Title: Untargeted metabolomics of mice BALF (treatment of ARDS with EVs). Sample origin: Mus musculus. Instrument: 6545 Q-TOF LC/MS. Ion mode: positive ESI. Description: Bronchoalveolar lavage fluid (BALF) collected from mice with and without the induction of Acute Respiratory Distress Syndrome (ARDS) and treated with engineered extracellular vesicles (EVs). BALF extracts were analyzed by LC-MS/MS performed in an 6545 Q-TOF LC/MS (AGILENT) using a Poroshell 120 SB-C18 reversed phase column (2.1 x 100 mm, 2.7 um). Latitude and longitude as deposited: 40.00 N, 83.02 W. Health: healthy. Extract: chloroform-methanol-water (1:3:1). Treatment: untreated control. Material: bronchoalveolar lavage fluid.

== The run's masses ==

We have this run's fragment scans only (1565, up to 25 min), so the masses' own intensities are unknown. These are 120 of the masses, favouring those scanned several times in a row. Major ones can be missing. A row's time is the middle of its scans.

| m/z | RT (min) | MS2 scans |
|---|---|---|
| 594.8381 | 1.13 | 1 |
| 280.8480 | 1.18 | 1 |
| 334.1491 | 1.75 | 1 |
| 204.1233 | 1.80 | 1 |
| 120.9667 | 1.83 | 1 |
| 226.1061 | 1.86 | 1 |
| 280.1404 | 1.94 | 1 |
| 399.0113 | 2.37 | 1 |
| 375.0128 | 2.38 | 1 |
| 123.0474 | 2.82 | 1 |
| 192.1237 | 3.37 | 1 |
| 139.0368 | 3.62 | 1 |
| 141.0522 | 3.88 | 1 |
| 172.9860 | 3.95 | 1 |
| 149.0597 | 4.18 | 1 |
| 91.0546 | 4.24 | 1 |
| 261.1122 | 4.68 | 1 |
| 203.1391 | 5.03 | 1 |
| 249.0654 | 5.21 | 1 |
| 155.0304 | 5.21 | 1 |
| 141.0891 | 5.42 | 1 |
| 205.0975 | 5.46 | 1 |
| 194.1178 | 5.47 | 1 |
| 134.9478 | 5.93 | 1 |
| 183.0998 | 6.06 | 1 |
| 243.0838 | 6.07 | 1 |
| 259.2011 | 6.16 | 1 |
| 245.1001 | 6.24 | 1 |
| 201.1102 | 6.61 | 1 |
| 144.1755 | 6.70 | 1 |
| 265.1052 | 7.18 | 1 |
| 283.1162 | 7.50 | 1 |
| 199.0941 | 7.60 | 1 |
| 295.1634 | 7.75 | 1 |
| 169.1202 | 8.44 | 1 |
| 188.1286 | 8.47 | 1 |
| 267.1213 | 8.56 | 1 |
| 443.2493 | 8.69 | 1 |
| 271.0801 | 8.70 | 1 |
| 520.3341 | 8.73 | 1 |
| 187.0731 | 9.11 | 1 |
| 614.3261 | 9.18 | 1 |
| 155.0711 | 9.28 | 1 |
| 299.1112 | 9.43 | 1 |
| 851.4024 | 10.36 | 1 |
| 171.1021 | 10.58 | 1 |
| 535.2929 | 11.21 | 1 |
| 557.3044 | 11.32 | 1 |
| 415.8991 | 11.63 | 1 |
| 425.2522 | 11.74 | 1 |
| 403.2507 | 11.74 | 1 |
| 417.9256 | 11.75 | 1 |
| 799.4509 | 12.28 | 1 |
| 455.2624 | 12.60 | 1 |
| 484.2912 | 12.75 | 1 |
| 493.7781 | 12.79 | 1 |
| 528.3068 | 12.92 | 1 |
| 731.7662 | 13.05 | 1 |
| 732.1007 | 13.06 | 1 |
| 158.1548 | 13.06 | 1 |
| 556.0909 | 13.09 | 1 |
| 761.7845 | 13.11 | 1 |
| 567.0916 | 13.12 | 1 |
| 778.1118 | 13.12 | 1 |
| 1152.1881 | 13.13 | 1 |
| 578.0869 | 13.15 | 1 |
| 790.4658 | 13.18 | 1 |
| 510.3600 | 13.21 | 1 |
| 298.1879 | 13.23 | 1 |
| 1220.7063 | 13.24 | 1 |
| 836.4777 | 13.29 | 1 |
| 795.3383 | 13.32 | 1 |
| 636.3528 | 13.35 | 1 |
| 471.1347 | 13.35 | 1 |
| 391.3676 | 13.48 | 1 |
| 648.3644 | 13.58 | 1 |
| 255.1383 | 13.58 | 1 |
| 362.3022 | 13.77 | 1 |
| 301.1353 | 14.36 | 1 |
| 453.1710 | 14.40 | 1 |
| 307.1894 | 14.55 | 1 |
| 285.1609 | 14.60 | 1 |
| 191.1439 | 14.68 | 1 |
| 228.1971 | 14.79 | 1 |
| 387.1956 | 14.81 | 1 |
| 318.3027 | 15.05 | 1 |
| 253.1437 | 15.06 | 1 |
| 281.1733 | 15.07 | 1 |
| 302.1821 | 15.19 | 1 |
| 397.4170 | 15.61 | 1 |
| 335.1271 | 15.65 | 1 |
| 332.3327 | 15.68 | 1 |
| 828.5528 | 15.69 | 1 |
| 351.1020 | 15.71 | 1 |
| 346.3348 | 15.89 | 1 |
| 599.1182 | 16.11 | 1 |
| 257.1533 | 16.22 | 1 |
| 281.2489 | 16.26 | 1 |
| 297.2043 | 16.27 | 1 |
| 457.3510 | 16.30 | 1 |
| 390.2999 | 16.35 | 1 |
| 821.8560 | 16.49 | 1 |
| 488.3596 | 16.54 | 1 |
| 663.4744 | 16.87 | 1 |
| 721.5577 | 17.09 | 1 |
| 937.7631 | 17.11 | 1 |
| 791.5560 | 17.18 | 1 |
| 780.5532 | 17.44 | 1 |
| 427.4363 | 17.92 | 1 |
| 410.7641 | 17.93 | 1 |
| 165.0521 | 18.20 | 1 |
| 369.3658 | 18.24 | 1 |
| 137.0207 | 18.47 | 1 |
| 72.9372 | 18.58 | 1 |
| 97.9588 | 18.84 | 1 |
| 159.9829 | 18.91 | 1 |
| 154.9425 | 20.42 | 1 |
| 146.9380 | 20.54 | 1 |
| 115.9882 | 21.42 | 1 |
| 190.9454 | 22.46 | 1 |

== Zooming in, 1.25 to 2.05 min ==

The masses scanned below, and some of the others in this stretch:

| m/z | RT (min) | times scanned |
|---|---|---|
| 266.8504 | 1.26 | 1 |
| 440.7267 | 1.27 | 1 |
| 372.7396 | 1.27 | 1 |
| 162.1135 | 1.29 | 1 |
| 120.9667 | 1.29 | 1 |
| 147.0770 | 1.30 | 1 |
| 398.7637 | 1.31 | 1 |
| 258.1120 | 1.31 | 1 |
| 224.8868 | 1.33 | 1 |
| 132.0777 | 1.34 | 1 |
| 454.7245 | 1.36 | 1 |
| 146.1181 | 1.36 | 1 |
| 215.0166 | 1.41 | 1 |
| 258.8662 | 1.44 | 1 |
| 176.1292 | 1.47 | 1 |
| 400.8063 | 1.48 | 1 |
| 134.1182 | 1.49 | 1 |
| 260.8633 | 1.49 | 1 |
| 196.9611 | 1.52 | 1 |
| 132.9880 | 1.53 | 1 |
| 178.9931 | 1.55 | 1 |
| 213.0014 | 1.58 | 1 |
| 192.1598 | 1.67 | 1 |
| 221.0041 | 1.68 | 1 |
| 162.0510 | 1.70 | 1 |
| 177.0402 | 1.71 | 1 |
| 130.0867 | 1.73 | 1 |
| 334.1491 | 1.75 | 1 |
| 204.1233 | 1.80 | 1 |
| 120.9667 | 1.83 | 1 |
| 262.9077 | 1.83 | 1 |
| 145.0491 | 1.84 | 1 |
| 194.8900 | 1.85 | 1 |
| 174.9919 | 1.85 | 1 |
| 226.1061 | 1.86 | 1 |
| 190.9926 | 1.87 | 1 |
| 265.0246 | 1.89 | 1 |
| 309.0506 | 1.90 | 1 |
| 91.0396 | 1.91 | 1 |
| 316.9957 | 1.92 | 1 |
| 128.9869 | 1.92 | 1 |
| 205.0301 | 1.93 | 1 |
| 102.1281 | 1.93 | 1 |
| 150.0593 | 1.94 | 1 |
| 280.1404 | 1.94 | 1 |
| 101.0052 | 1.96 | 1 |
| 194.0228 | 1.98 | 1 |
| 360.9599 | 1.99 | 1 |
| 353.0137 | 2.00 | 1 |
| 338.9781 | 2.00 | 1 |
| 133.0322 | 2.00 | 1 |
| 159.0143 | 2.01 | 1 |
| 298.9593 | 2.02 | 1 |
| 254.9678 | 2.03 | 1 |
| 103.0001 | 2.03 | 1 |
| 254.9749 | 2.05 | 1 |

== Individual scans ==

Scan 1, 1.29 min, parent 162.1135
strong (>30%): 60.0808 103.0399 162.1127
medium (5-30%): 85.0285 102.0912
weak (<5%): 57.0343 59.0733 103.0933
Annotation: The ion is C7H16NO3+. (p = 1.00).
Annotated peaks:
162.1127 precursor
103.0399 C4H7O3+ (loss of C3H9N)
102.0912 C5H12NO+ (loss of C2H4O2)
85.0285 C4H5O2+
60.0808 C3H10N+
57.0343 C3H5O+

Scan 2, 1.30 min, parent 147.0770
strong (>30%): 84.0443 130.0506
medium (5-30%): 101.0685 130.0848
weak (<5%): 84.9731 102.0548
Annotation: C5H10N2O3, seen as [M+H]+; assigned to Glutamine, NC(=O)CCC(N)C(=O)O. (p = 0.91).
Ranked candidates for C5H10N2O3 [M+H]+:
Glutamine, NC(=O)CCC(N)C(=O)O, p=0.91
not listed, p=0.09
Annotated peaks:
130.0506 C5H8NO3+ (loss of NH3)
84.0443 C4H6NO+ (loss of CH5NO2)

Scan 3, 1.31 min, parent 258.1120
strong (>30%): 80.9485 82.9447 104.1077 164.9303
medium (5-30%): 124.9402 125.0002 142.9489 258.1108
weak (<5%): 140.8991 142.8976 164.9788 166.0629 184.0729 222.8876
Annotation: Reads as inorganic or metal-containing ion. (p = 0.80)

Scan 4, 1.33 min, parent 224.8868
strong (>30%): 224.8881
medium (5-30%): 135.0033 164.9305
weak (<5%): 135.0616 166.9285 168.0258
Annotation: Reads as inorganic or metal-containing ion. This scan alone may not settle the call. (p = 0.78)

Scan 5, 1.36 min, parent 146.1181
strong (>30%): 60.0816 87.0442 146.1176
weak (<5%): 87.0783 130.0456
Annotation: The ion is C7H16NO2+. (p = 1.00).
Ranked candidates for C7H16NO2 [M]+:
Deoxycarnitine, C[N+](C)(C)CCCC(=O)O, p=0.41
Acetylcholine, CC(=O)OCC[N+](C)(C)C, p=0.32
not listed, p=0.27
Annotated peaks:
146.1176 precursor
87.0442 C4H7O2+ (loss of C3H9N)
60.0816 C3H10N+ (loss of C4H6O2)

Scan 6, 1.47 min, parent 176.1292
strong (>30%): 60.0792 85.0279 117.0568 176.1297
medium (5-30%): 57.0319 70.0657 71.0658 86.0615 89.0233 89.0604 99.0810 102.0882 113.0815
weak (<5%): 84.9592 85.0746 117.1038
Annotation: The ion is C8H18NO3+. This scan alone may not settle the call.

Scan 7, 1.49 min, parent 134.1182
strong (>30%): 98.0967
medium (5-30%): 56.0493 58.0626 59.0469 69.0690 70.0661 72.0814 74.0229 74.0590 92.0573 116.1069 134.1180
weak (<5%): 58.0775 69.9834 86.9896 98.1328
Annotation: C6H15NO2, [M+H]+: Diisopropanolamine or an isomer (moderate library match). CC(O)CNCC(C)O.
Annotated peaks:
134.1180 precursor
116.1069 C6H14NO+ (loss of H2O)
98.0967 C6H12N+ (loss of 2 H2O)
70.0661 C4H8N+
56.0493 C3H6N+

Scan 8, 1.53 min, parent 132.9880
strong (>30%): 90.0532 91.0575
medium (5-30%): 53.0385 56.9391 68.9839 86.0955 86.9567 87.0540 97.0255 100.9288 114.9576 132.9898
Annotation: No confident formula. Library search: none.

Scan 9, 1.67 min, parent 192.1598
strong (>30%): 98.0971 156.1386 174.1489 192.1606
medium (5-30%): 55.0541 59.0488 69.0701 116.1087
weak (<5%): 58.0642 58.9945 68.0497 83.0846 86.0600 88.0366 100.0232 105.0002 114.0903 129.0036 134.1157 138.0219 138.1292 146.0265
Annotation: Triisopropanolamine, C9H21NO3, [M+H]+, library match (level 2). SMILES CC(O)CN(CC(C)O)CC(C)O.
Annotated peaks:
192.1606 precursor
174.1489 C9H20NO2+ (loss of H2O)
156.1386 C9H18NO+ (loss of 2 H2O)
114.0903 C6H12NO+
98.0971 C6H12N+
59.0488 C3H7O+

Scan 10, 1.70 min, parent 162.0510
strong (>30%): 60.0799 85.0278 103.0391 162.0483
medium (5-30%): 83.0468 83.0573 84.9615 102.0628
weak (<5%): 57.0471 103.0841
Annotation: No confident formula. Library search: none.

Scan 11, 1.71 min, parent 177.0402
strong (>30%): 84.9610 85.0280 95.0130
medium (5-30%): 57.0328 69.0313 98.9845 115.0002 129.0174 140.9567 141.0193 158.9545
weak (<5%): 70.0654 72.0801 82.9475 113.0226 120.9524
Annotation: Likely formula C6H8O6 ([M+H]+, ion C6H9O6+). (p = 1.00).
Annotated peaks:
141.0193 C6H5O4+ (loss of 2 H2O)
129.0174 C5H5O4+ (loss of CH4O2)
95.0130 C5H3O2+
85.0280 C4H5O2+ (loss of C2H4O4)
57.0328 C3H5O+

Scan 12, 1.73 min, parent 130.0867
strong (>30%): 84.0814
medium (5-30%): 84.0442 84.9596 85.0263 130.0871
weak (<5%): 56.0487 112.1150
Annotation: Tentatively Pipecolic acid, O=C(O)C1CCCCN1 (C6H11NO2, [M+H]+). (p = 0.67).
Ranked candidates for C6H11NO2 [M+H]+:
Pipecolic acid, O=C(O)C1CCCCN1, p=0.67
not listed, p=0.33
Annotated peaks:
130.0871 precursor
84.0814 C5H10N+ (loss of CH2O2)
84.0442 C4H6NO+ (loss of C2H6O)

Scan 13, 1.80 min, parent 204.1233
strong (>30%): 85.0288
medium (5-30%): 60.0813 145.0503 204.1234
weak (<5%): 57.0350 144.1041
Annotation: The ion is C9H18NO4+. (p = 1.00). Class: Carboxylic acids and derivatives.
Annotated peaks:
204.1234 precursor
145.0503 C6H9O4+ (loss of C3H9N)
85.0288 C4H5O2+
60.0813 C3H10N+

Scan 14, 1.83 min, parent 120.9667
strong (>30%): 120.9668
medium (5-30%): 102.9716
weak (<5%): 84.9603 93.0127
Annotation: Reads as inorganic or metal-containing ion. (p = 0.80)

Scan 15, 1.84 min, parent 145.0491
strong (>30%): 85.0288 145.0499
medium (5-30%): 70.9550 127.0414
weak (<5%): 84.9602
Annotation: Best ion formula, uncertain: C6H9O4+. (p = 0.85).
Annotated peaks:
145.0499 precursor
85.0288 C4H5O2+ (loss of C2H4O2)

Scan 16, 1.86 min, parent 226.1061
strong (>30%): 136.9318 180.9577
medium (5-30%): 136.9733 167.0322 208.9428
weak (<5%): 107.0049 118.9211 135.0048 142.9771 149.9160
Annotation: The ion is C9H17NNaO4+. This ion alone may not settle the call. Much of the strong signal is not assigned to this ion.

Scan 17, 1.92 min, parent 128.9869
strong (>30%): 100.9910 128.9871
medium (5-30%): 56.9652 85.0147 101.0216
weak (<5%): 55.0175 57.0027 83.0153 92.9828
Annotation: Reads as inorganic or metal-containing ion. This scan alone may not settle the call. (p = 0.66)

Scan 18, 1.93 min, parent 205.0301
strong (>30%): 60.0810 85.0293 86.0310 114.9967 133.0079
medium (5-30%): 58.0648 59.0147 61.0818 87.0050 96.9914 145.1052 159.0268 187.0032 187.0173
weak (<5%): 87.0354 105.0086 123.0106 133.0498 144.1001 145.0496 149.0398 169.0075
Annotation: No confident formula. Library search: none.

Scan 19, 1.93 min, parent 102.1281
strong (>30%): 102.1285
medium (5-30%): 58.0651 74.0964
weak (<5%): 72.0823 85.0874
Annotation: Likely Triethylamine, CCN(CC)CC (C6H15N, [M+H]+). (p = 0.77). Class: Organonitrogen compounds.
Ranked candidates for C6H15N [M+H]+:
Triethylamine, CCN(CC)CC, p=0.77
not listed, p=0.23
Annotated peaks:
102.1285 precursor
74.0964 C4H12N+ (loss of C2H4)
58.0651 C3H8N+ (loss of C3H8)

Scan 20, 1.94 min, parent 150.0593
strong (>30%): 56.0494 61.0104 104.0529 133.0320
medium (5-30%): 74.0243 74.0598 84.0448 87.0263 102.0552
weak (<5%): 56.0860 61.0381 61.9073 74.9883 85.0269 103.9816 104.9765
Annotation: Putatively Methionine (C5H11NO2S, [M+H]+): CSCCC(N)C(=O)O.
Annotated peaks:
133.0320 C5H9O2S+ (loss of NH3)
104.0529 C4H10NS+ (loss of CH2O2)
102.0552 C4H8NO2+ (loss of CH4S)
87.0263 C4H7S+ (loss of CH5NO2)
84.0448 C4H6NO+
74.0598 C3H8NO+ (loss of C2H4OS)
74.0243 C2H4NO2+ (loss of C3H8S)
61.0104 C2H5S+ (loss of C3H7NO2)
56.0494 C3H6N+ (loss of C2H6O2S)

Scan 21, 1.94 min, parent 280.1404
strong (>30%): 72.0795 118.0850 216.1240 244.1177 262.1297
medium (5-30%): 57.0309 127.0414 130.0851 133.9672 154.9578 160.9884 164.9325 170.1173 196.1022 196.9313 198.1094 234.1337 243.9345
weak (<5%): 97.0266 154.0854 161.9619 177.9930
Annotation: Likely formula C11H21NO7 ([M+H]+, ion C11H22NO7+). This scan alone may not settle the call. (p = 0.78).
Ranked candidates for C11H21NO7 [M+H]+:
N-(1-Deoxy-1-fructosyl)valine, CC(C)C(NCC1(O)OC(CO)C(O)C1O)C(=O)O, p=0.28
CC(C)C(NCC(=O)C(O)C(O)C(O)CO)C(=O)O, p=0.15
N-(1-deoxy-fructopyranos-1-yl)-valine betaine, CC(C)C(NCC1(O)OCC(O)C(O)C1O)C(=O)O, p=0.11
Fructosyl valine, CC(C)C(NC1(CO)OC(CO)C(O)C1O)C(=O)O, p=0.06
not listed, p=0.40
Annotated peaks:
262.1297 C11H20NO6+ (loss of H2O)
244.1177 C11H18NO5+ (loss of 2 H2O)
234.1337 C10H20NO5+ (loss of CH2O2)
216.1240 C10H18NO4+ (loss of CH2O2 + H2O)
170.1173 C9H16NO2+
154.0854 C8H12NO2+

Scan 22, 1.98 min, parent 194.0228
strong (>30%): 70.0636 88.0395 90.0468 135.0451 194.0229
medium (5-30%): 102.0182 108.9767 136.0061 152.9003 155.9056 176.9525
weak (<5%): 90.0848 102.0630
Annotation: Comes out with scan 20, and together they fit one molecule, C5H11NO2S, as [M+H]+ there and [M+2Na-H]+ here. From this scan alone: No confident formula. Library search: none.

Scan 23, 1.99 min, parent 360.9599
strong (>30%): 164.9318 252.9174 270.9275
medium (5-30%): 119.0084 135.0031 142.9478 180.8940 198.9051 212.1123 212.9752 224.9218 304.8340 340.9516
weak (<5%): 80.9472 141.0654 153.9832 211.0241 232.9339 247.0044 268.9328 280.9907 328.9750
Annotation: Reads as inorganic or metal-containing ion. (p = 0.80)

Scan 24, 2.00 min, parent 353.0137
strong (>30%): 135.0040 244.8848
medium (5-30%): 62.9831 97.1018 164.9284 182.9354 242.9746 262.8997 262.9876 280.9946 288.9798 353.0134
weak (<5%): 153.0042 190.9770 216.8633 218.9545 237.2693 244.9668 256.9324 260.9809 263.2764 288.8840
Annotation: Reads as inorganic or metal-containing ion. (p = 0.80)

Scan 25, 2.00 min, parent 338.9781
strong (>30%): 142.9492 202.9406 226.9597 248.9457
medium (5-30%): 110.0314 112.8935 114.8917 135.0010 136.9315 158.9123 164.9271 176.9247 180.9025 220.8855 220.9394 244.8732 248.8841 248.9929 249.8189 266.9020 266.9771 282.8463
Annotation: Reads as inorganic or metal-containing ion. This scan alone may not settle the call. (p = 0.72)

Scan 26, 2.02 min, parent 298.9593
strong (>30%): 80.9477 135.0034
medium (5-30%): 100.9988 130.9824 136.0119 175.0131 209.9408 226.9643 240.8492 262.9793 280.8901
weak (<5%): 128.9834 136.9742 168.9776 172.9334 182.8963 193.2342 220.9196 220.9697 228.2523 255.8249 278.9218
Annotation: Reads as inorganic or metal-containing ion. This scan alone may not settle the call. (p = 0.78)

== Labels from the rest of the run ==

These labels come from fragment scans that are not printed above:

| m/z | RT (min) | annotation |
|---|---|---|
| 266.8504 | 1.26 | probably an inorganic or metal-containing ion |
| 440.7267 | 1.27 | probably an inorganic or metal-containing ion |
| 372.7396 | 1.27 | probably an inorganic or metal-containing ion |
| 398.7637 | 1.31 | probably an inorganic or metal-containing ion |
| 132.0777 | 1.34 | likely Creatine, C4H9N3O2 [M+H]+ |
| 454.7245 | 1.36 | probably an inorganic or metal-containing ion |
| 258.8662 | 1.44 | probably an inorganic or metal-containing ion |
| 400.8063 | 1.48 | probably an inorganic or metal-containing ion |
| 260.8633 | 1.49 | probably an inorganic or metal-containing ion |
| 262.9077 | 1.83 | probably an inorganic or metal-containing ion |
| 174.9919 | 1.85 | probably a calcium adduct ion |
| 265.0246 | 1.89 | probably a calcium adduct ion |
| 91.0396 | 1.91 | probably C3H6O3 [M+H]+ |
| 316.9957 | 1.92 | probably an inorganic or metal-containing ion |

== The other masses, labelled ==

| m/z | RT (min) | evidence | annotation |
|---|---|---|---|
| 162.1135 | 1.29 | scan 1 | C7H16NO3+ |
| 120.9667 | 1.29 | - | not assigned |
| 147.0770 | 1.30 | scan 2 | Glutamine, C5H10N2O3 [M+H]+ |
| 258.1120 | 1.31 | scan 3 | probably an inorganic or metal-containing ion |
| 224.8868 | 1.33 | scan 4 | probably an inorganic or metal-containing ion |
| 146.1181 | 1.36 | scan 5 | C7H16NO2+ |
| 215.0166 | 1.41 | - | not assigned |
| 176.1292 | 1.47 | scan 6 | probably C8H18NO3+ |
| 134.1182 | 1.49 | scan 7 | tentatively Diisopropanolamine or an isomer, C6H15NO2 [M+H]+, usually a lab contaminant |
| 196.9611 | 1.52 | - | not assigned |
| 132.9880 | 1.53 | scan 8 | not assigned |
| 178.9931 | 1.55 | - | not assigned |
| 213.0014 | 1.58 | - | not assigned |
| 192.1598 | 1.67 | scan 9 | putatively Triisopropanolamine, C9H21NO3 [M+H]+, usually a lab contaminant |
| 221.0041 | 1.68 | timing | probably [M+2Na-H]+ of the molecule that gives 177.0402 (C6H8O6) |
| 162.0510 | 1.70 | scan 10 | not assigned |
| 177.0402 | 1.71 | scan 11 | probably C6H8O6 [M+H]+ |
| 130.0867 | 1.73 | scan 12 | tentatively Pipecolic acid, C6H11NO2 [M+H]+ |
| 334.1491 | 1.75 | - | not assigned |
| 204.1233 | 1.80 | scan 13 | C9H18NO4+ |
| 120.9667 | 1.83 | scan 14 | probably an inorganic or metal-containing ion |
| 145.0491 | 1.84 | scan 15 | tentatively C6H9O4+ |
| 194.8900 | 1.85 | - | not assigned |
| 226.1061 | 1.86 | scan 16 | probably C9H17NNaO4+ (the spectrum may be mixed) |
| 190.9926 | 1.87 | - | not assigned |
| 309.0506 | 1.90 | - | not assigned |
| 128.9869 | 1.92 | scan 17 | probably an inorganic or metal-containing ion |
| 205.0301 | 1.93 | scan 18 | not assigned |
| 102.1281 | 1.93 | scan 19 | likely Triethylamine, C6H15N [M+H]+, usually a lab contaminant |
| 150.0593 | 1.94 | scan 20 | putatively Methionine, C5H11NO2S [M+H]+ |
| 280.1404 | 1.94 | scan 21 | probably C11H21NO7 [M+H]+ |
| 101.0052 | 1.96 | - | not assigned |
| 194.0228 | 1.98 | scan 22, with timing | probably [M+2Na-H]+ of the molecule that gives 150.0593 (putatively Methionine) |
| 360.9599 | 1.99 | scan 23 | probably an inorganic or metal-containing ion |
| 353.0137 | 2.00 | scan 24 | probably an inorganic or metal-containing ion |
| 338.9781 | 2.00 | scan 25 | probably an inorganic or metal-containing ion |
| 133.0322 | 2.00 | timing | probably [M+H-NH3]+ of the molecule that gives 150.0593 (putatively Methionine) |
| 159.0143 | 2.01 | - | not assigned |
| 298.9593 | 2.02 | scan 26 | probably an inorganic or metal-containing ion |
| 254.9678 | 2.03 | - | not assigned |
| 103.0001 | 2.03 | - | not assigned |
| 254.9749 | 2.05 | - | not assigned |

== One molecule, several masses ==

- At 1.71 min, 2 masses probably come from one molecule, C6H8O6: 177.0402 [M+H]+ and 221.0041 [M+2Na-H]+.
- At 1.94 min, 3 masses probably come from one molecule, putatively Methionine (C5H11NO2S): 150.0593 [M+H]+, 194.0228 [M+2Na-H]+ and 133.0322 [M+H-NH3]+.